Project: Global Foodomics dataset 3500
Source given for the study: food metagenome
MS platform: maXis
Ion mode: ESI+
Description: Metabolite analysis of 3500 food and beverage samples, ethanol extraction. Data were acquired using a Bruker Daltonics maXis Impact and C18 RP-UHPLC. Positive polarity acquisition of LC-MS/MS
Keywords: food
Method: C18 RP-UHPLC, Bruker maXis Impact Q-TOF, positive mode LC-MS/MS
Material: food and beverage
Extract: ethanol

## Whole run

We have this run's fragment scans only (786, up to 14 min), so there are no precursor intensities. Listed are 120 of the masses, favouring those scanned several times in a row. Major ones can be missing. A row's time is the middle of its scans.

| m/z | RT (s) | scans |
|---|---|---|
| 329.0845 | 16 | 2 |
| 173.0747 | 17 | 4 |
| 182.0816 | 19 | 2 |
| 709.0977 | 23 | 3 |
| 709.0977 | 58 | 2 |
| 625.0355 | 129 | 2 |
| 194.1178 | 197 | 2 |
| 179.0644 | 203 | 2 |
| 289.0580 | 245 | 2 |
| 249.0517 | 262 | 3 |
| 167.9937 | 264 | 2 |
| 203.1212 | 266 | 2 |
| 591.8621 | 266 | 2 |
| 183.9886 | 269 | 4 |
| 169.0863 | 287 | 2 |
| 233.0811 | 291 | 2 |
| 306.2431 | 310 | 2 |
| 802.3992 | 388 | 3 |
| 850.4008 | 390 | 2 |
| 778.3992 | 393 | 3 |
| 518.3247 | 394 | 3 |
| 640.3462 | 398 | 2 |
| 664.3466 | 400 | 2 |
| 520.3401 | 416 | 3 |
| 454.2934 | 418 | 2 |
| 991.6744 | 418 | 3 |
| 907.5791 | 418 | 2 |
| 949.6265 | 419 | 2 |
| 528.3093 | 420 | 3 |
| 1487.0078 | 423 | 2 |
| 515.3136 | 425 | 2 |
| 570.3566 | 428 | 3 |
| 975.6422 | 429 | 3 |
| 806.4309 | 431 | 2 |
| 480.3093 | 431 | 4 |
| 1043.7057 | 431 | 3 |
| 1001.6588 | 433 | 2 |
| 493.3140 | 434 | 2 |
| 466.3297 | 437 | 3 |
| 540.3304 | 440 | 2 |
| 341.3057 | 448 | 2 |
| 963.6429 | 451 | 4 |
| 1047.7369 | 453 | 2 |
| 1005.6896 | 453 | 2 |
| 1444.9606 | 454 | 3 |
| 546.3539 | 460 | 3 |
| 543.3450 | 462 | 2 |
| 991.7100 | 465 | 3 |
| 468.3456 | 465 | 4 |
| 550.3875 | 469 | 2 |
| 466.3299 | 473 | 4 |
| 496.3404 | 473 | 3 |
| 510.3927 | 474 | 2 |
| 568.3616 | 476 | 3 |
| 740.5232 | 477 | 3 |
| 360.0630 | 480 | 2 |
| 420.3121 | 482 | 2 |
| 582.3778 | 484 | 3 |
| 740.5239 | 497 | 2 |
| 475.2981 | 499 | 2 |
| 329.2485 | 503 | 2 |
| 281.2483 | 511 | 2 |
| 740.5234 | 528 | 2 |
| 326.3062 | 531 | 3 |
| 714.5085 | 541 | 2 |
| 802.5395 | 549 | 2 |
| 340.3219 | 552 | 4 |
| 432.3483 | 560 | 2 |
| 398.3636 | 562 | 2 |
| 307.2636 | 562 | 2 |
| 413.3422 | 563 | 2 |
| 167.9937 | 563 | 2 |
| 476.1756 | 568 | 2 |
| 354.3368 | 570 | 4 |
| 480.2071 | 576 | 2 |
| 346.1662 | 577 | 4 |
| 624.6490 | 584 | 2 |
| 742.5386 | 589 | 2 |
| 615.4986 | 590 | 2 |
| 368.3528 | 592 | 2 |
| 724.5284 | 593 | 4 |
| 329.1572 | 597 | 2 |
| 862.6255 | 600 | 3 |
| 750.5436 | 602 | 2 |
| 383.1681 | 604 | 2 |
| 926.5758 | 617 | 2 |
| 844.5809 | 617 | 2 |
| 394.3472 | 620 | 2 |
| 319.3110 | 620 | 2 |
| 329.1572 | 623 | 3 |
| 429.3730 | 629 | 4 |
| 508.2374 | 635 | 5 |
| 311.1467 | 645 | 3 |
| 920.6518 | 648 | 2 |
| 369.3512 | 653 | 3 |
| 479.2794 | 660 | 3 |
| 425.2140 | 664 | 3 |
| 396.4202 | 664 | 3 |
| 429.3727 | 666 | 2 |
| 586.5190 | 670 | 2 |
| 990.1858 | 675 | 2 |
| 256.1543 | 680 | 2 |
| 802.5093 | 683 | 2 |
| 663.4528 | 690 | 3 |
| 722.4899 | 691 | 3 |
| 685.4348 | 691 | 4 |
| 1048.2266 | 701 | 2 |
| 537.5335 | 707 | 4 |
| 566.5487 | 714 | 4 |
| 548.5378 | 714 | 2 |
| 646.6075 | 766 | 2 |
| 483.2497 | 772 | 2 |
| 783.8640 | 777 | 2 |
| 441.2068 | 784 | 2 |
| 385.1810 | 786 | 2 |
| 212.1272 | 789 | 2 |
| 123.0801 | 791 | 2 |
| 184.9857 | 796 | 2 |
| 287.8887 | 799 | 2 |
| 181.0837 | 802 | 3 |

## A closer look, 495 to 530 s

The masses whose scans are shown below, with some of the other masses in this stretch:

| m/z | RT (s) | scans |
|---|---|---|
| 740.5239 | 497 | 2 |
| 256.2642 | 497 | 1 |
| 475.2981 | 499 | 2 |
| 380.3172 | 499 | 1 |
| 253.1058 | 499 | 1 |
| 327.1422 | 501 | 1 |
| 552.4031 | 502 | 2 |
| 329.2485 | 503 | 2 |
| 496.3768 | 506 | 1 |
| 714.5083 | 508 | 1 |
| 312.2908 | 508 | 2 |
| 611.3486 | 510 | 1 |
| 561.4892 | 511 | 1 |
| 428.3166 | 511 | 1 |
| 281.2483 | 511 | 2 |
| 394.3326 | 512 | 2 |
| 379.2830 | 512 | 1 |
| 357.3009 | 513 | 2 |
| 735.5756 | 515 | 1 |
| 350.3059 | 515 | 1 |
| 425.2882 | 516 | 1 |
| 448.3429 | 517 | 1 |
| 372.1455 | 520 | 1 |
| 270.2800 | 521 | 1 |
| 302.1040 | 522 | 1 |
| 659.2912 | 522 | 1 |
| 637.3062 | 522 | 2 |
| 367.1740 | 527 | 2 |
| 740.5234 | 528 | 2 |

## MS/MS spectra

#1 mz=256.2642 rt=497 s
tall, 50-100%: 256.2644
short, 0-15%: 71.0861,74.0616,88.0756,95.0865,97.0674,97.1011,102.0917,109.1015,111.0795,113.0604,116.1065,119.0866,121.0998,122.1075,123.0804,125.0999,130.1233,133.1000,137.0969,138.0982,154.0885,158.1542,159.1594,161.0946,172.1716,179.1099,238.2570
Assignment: Likely formula C16H33NO ([M+H]+, ion C16H34NO+).

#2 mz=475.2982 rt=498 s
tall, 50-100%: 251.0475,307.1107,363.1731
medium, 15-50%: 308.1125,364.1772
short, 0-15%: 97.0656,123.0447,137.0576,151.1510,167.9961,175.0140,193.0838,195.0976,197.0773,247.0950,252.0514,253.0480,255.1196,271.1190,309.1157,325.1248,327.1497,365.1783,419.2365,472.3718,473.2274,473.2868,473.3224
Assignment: Likely formula C28H43O4P ([M+H]+, ion C28H44O4P+). (p = 0.89).
Peaks: 419.2365 = C24H36O4P+ loss of C4H8; 363.1731 = C20H28O4P+; 307.1107 = C16H20O4P+; 251.0475 = C12H12O4P+

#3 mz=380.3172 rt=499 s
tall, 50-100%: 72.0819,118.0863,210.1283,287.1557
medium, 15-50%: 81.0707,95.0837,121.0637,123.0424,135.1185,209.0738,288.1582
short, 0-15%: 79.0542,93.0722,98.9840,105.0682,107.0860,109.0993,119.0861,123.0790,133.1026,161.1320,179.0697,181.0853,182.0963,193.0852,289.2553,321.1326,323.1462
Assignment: Composition C23H42NO3+; not identified further.

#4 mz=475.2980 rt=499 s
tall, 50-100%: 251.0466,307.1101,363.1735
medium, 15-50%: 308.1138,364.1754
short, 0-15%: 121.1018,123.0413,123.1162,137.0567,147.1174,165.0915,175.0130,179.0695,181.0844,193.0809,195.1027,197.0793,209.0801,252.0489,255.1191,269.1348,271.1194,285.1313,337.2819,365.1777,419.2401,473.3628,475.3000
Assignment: Likely formula C28H43O4P ([M+H]+, ion C28H44O4P+). (p = 0.88).
Peaks: 475.3000 = precursor; 363.1735 = C20H28O4P+; 307.1101 = C16H20O4P+; 251.0466 = C12H12O4P+

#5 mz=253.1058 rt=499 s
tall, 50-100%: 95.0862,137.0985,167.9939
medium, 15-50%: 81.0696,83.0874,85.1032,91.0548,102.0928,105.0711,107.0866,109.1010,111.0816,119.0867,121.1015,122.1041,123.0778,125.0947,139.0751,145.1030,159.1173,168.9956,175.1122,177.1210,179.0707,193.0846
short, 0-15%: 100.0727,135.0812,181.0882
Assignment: Losses from the precursor: C2H4O2 to 193.0846. Small ions: 135.0812 C9H11O+, 121.1015 C9H13+, 109.1010 C8H13+, 95.0862 C7H11+, 91.0548 C7H7+, 81.0696 C6H9+.

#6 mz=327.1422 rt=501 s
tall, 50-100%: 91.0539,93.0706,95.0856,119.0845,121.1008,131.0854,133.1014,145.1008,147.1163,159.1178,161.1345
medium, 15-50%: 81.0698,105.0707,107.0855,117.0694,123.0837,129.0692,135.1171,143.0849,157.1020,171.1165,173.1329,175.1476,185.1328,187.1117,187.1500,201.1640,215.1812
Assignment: Small ions: 173.1329 C13H17+, 171.1165 C13H15+, 157.1020 C12H13+, 145.1008 C11H13+, 135.1171 C10H15+, 133.1014 C10H13+, 131.0854 C10H11+, 121.1008 C9H13+, 117.0694 C9H9+, 107.0855 C8H11+, 95.0856 C7H11+, 93.0706 C7H9+, 91.0539 C7H7+, 81.0698 C6H9+.

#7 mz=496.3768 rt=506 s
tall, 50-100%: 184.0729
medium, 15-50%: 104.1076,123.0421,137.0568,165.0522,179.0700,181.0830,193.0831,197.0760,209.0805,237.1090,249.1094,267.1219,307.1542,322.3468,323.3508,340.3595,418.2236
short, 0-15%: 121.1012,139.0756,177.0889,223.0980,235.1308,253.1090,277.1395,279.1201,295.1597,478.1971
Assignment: Ion formula probably C25H55NO6P+.

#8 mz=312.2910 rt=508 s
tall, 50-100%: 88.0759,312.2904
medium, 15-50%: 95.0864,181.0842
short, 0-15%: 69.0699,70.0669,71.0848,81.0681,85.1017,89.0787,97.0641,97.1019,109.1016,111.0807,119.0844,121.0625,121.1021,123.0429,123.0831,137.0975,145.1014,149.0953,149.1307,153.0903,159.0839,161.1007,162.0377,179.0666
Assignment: Small ions: 111.0807 C7H11O+, 109.1016 C8H13+, 97.1019 C7H13+, 88.0759 C4H10NO+, 85.1017 C6H13+, 69.0699 C5H9+. Tentative formulas, best first: C19H38NO2+, score 0.34.

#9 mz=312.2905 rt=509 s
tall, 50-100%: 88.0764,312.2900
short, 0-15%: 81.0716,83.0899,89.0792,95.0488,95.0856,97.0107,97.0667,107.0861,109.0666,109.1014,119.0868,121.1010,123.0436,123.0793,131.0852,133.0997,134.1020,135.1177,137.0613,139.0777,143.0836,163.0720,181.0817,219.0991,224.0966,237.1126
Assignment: Tentative formulas, best first: C19H38NO2+, score 0.76. If right, neutral C19H37NO2, [M+H]+. Under C19H38NO2+: fragment formulas: 135.1177 C10H15+, 121.1010 C9H13+, 109.1014 C8H13+, 107.0861 C8H11+, 95.0856 C7H11+, 88.0764 C4H10NO+.

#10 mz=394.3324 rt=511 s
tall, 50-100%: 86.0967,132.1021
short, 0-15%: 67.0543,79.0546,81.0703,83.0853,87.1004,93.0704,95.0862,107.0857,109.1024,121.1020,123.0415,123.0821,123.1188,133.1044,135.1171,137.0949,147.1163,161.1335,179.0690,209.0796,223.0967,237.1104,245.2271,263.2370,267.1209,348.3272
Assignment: Tentatively the lipid FA 18:2 amide of leucine (C24H43NO3, [M+H]+). (p = 0.63).
Peaks: 161.1335 = C12H17+; 147.1163 = C11H15+; 132.1021 = C6H14NO2+; 107.0857 = C8H11+; 95.0862 = C7H11+; 86.0967 = C5H12N+; 81.0703 = C6H9+

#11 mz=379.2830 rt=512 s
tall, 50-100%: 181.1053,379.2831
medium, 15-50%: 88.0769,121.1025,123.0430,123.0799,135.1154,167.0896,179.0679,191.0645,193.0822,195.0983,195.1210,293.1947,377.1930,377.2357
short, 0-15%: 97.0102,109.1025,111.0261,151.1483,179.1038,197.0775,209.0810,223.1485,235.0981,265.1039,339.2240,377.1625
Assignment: Ion formula probably C21H40NaO4+. This ion alone may not settle the call. Some main peaks are unassigned, so the spectrum may be mixed.

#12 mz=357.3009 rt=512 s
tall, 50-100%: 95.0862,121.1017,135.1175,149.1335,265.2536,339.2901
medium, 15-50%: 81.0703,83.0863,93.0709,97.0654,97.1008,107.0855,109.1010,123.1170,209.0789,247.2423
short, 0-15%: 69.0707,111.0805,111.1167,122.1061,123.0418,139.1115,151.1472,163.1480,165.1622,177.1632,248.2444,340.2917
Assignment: Lipid MG 18:1 (C21H40O4, [M+H]+), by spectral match.
Peaks: 339.2901 = C21H39O3+ loss of H2O; 265.2536 = C18H33O+ loss of C3H8O3; 247.2423 = C18H31+; 177.1632 = C13H21+; 163.1480 = C12H19+; 149.1335 = C11H17+; 139.1115 = C9H15O+; 135.1175 = C10H15+; 123.1170 = C9H15+; 121.1017 = C9H13+; 111.1167 = C8H15+; 111.0805 = C7H11O+; 109.1010 = C8H13+; 107.0855 = C8H11+; 97.1008 = C7H13+; 97.0654 = C6H9O+; 95.0862 = C7H11+; 93.0709 = C7H9+; 83.0863 = C6H11+; 81.0703 = C6H9+

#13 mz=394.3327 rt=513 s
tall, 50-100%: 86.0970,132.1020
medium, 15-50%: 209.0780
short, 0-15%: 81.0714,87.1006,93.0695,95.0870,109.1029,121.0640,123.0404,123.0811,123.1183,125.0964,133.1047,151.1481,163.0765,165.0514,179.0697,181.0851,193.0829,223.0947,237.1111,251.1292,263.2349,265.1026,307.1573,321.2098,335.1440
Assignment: Likely the lipid FA 18:2 amide of leucine (C24H43NO3, [M+H]+). (p = 0.76).
Peaks: 179.0697 = C10H11O3+; 163.0765 = C10H11O2+; 151.1481 = C11H19+; 132.1020 = C6H14NO2+; 125.0964 = C8H13O+; 123.0811 = C8H11O+; 121.0640 = C8H9O+; 93.0695 = C7H9+; 86.0970 = C5H12N+

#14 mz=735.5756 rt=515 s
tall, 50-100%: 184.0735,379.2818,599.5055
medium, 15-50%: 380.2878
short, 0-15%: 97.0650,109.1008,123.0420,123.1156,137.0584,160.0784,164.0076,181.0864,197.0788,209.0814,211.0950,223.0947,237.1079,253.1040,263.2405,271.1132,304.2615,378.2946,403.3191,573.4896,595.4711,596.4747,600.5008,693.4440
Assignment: Comes out with scan 12, and the two masses fit one molecule, C21H40O4, as [M+H]+ there and [2M+Na]+ here. Going by this scan only: Small ions: 109.1008 C8H13+, 97.0650 C6H9O+.

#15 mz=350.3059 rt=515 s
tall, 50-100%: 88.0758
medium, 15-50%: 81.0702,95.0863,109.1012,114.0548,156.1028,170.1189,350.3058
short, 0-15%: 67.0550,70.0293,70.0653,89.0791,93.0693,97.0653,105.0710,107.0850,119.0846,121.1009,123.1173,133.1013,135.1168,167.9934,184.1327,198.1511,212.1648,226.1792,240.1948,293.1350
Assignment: [M+H]+ of C22H39NO2; a weak lead is 1-morpholin-4-yloctadeca-9,12-dien-1-one, CCCCCC=CCC=CCCCCCCCC(=O)N1CCOCC1 or something close to it. (p = 0.70).
Peaks: 350.3058 = precursor; 212.1648 = C12H22NO2+; 184.1327 = C10H18NO2+; 156.1028 = C8H14NO2+; 135.1168 = C10H15+; 133.1013 = C10H13+; 123.1173 = C9H15+; 121.1009 = C9H13+; 114.0548 = C5H8NO2+; 109.1012 = C8H13+; 107.0850 = C8H11+; 105.0710 = C8H9+; 97.0653 = C6H9O+; 95.0863 = C7H11+; 93.0693 = C7H9+; 88.0758 = C4H10NO+; 81.0702 = C6H9+; 70.0653 = C4H8N+; 70.0293 = C3H4NO+; 67.0550 = C5H7+

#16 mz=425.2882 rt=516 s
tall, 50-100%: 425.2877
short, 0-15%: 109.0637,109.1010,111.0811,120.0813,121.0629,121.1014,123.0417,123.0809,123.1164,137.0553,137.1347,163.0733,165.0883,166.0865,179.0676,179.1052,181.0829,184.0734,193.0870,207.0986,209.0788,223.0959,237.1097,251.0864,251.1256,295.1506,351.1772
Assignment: Small ions: 123.1164 C9H15+, 123.0809 C8H11O+, 121.1014 C9H13+, 120.0813 C8H10N+, 111.0811 C7H11O+, 109.1010 C8H13+.

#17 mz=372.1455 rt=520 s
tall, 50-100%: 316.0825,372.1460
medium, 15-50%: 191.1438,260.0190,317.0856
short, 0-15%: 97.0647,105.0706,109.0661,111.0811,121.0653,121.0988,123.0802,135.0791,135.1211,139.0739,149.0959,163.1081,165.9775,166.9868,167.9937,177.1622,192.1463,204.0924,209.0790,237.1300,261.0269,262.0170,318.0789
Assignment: Likely formula C21H25NOS2 ([M+H]+, ion C21H26NOS2+). (p = 0.89).
Peaks: 372.1460 = precursor; 316.0825 = C17H18NOS2+ loss of C4H8; 191.1438 = C13H19O+; 167.9937 = C7H6NS2+; 165.9775 = C7H4NS2+; 121.0653 = C8H9O+; 105.0706 = C8H9+
Chance of each structure for C21H25NOS2 [M+H]+: CC(C)(C)c1cc(Sc2nc3ccccc3s2)cc(C(C)(C)C)c1O (in silico) (19%); CC(C)(C)c1cc(Sc2nc3ccccc3s2)c(O)c(C(C)(C)C)c1 (in silico) (4%); none of these (77%)

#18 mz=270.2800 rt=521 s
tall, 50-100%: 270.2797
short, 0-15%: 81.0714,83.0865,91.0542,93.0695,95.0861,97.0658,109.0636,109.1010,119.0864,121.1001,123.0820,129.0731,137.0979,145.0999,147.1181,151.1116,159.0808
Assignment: Ion formula probably C17H36NO+. This scan alone may not settle the call.

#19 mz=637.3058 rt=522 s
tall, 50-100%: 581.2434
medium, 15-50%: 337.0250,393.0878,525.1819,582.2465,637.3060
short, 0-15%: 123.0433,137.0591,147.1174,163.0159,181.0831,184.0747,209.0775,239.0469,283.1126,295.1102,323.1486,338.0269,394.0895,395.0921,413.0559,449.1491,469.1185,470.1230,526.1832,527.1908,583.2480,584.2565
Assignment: Ion formula probably C33H51O8P2+. (p = 0.58).
Peaks: 637.3060 = precursor; 581.2434 = C29H43O8P2+ loss of C4H8; 525.1819 = C25H35O8P2+; 469.1185 = C21H27O8P2+; 393.0878 = C15H23O8P2+; 337.0250 = C11H15O8P2+; 239.0469 = C11H12O4P+; 147.1174 = C11H15+
Chance of each structure for C33H50O8P2 [M+H]+: CC(C)(C)c1ccc(OP2(=O)OCC3(CO2)COP(=O)(Oc2ccc(C(C)(C)C)cc2C(C)(C)C)OC3)c(C(C)(C)C)c1 (47%); none of these (53%)

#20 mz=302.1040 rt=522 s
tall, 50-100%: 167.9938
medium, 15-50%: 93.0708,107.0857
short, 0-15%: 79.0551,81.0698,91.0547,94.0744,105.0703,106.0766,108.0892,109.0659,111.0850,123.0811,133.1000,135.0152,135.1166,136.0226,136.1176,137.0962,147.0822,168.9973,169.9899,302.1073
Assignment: Ion formula probably C17H20NS2+. (p = 0.58).
Peaks: 167.9938 = C7H6NS2+; 135.1166 = C10H15+; 107.0857 = C8H11+; 105.0703 = C8H9+; 93.0708 = C7H9+; 91.0547 = C7H7+; 81.0698 = C6H9+; 79.0551 = C6H7+

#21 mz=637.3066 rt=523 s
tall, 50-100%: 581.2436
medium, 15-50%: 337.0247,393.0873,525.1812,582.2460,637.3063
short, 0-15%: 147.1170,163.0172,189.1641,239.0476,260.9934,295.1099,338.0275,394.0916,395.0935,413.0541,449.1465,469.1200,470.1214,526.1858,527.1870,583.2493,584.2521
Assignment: Ion formula probably C33H51O8P2+. (p = 0.58).
Peaks: 637.3063 = precursor; 581.2436 = C29H43O8P2+ loss of C4H8; 525.1812 = C25H35O8P2+; 469.1200 = C21H27O8P2+; 393.0873 = C15H23O8P2+; 337.0247 = C11H15O8P2+; 239.0476 = C11H12O4P+; 147.1170 = C11H15+
Chance of each structure for C33H50O8P2 [M+H]+: CC(C)(C)c1ccc(OP2(=O)OCC3(CO2)COP(=O)(Oc2ccc(C(C)(C)C)cc2C(C)(C)C)OC3)c(C(C)(C)C)c1 (47%); none of these (53%)

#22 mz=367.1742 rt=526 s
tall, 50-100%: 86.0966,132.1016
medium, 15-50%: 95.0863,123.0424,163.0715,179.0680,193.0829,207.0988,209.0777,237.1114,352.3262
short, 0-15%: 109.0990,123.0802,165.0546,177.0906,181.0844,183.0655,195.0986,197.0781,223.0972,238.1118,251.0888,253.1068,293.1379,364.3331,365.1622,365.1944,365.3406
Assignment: Small ions: 95.0863 C7H11+, 86.0966 C5H12N+.

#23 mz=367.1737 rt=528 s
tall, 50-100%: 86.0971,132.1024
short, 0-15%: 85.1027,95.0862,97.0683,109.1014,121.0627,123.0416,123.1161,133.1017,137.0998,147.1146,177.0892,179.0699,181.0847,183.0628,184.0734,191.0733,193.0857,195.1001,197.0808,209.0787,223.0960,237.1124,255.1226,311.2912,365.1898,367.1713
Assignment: Small ions: 132.1024 C6H14NO2+, 109.1014 C8H13+, 95.0862 C7H11+, 86.0971 C5H12N+.

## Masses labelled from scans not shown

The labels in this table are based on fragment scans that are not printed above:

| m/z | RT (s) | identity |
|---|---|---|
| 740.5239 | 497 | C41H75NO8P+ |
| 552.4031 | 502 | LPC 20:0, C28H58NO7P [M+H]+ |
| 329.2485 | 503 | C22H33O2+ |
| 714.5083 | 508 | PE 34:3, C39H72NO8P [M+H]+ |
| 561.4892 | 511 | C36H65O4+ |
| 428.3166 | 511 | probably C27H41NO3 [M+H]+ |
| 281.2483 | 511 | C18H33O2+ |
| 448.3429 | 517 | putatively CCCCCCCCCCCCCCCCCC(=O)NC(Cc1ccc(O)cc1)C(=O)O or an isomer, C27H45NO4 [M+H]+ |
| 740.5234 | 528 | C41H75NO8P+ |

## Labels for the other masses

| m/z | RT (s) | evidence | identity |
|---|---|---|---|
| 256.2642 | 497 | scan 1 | probably C16H33NO [M+H]+ |
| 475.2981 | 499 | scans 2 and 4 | probably C28H43O4P [M+H]+ |
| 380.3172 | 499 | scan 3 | probably C23H42NO3+ |
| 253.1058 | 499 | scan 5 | no label |
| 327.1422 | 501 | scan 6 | no label |
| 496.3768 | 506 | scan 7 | tentatively C25H55NO6P+ |
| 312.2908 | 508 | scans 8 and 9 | no label |
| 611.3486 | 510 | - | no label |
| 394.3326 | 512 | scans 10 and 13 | likely FA 18:2 amide of leucine, C24H43NO3 [M+H]+ |
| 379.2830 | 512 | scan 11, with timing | probably [M+Na]+ of the molecule that gives 357.3009 (putatively MG 18:1) |
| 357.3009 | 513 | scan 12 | putatively MG 18:1, C21H40O4 [M+H]+ |
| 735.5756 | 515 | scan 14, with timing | probably [2M+Na]+ of the molecule that gives 357.3009 (putatively MG 18:1) |
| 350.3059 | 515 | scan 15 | tentatively 1-morpholin-4-yloctadeca-9,12-dien-1-one or an isomer, C22H39NO2 [M+H]+ |
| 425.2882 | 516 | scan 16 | no label |
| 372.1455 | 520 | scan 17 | probably C21H25NOS2 [M+H]+ |
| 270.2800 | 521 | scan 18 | tentatively C17H36NO+ |
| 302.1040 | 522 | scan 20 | tentatively C17H20NS2+ |
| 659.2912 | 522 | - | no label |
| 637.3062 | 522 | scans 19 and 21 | tentatively C33H51O8P2+ |
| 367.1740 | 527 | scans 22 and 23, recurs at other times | no label (perhaps background, or a peak's tail) |

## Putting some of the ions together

- At 513 s, 3 masses probably come from one molecule, putatively MG 18:1 (C21H40O4): 357.3009 [M+H]+, 379.2830 [M+Na]+ and 735.5756 [2M+Na]+.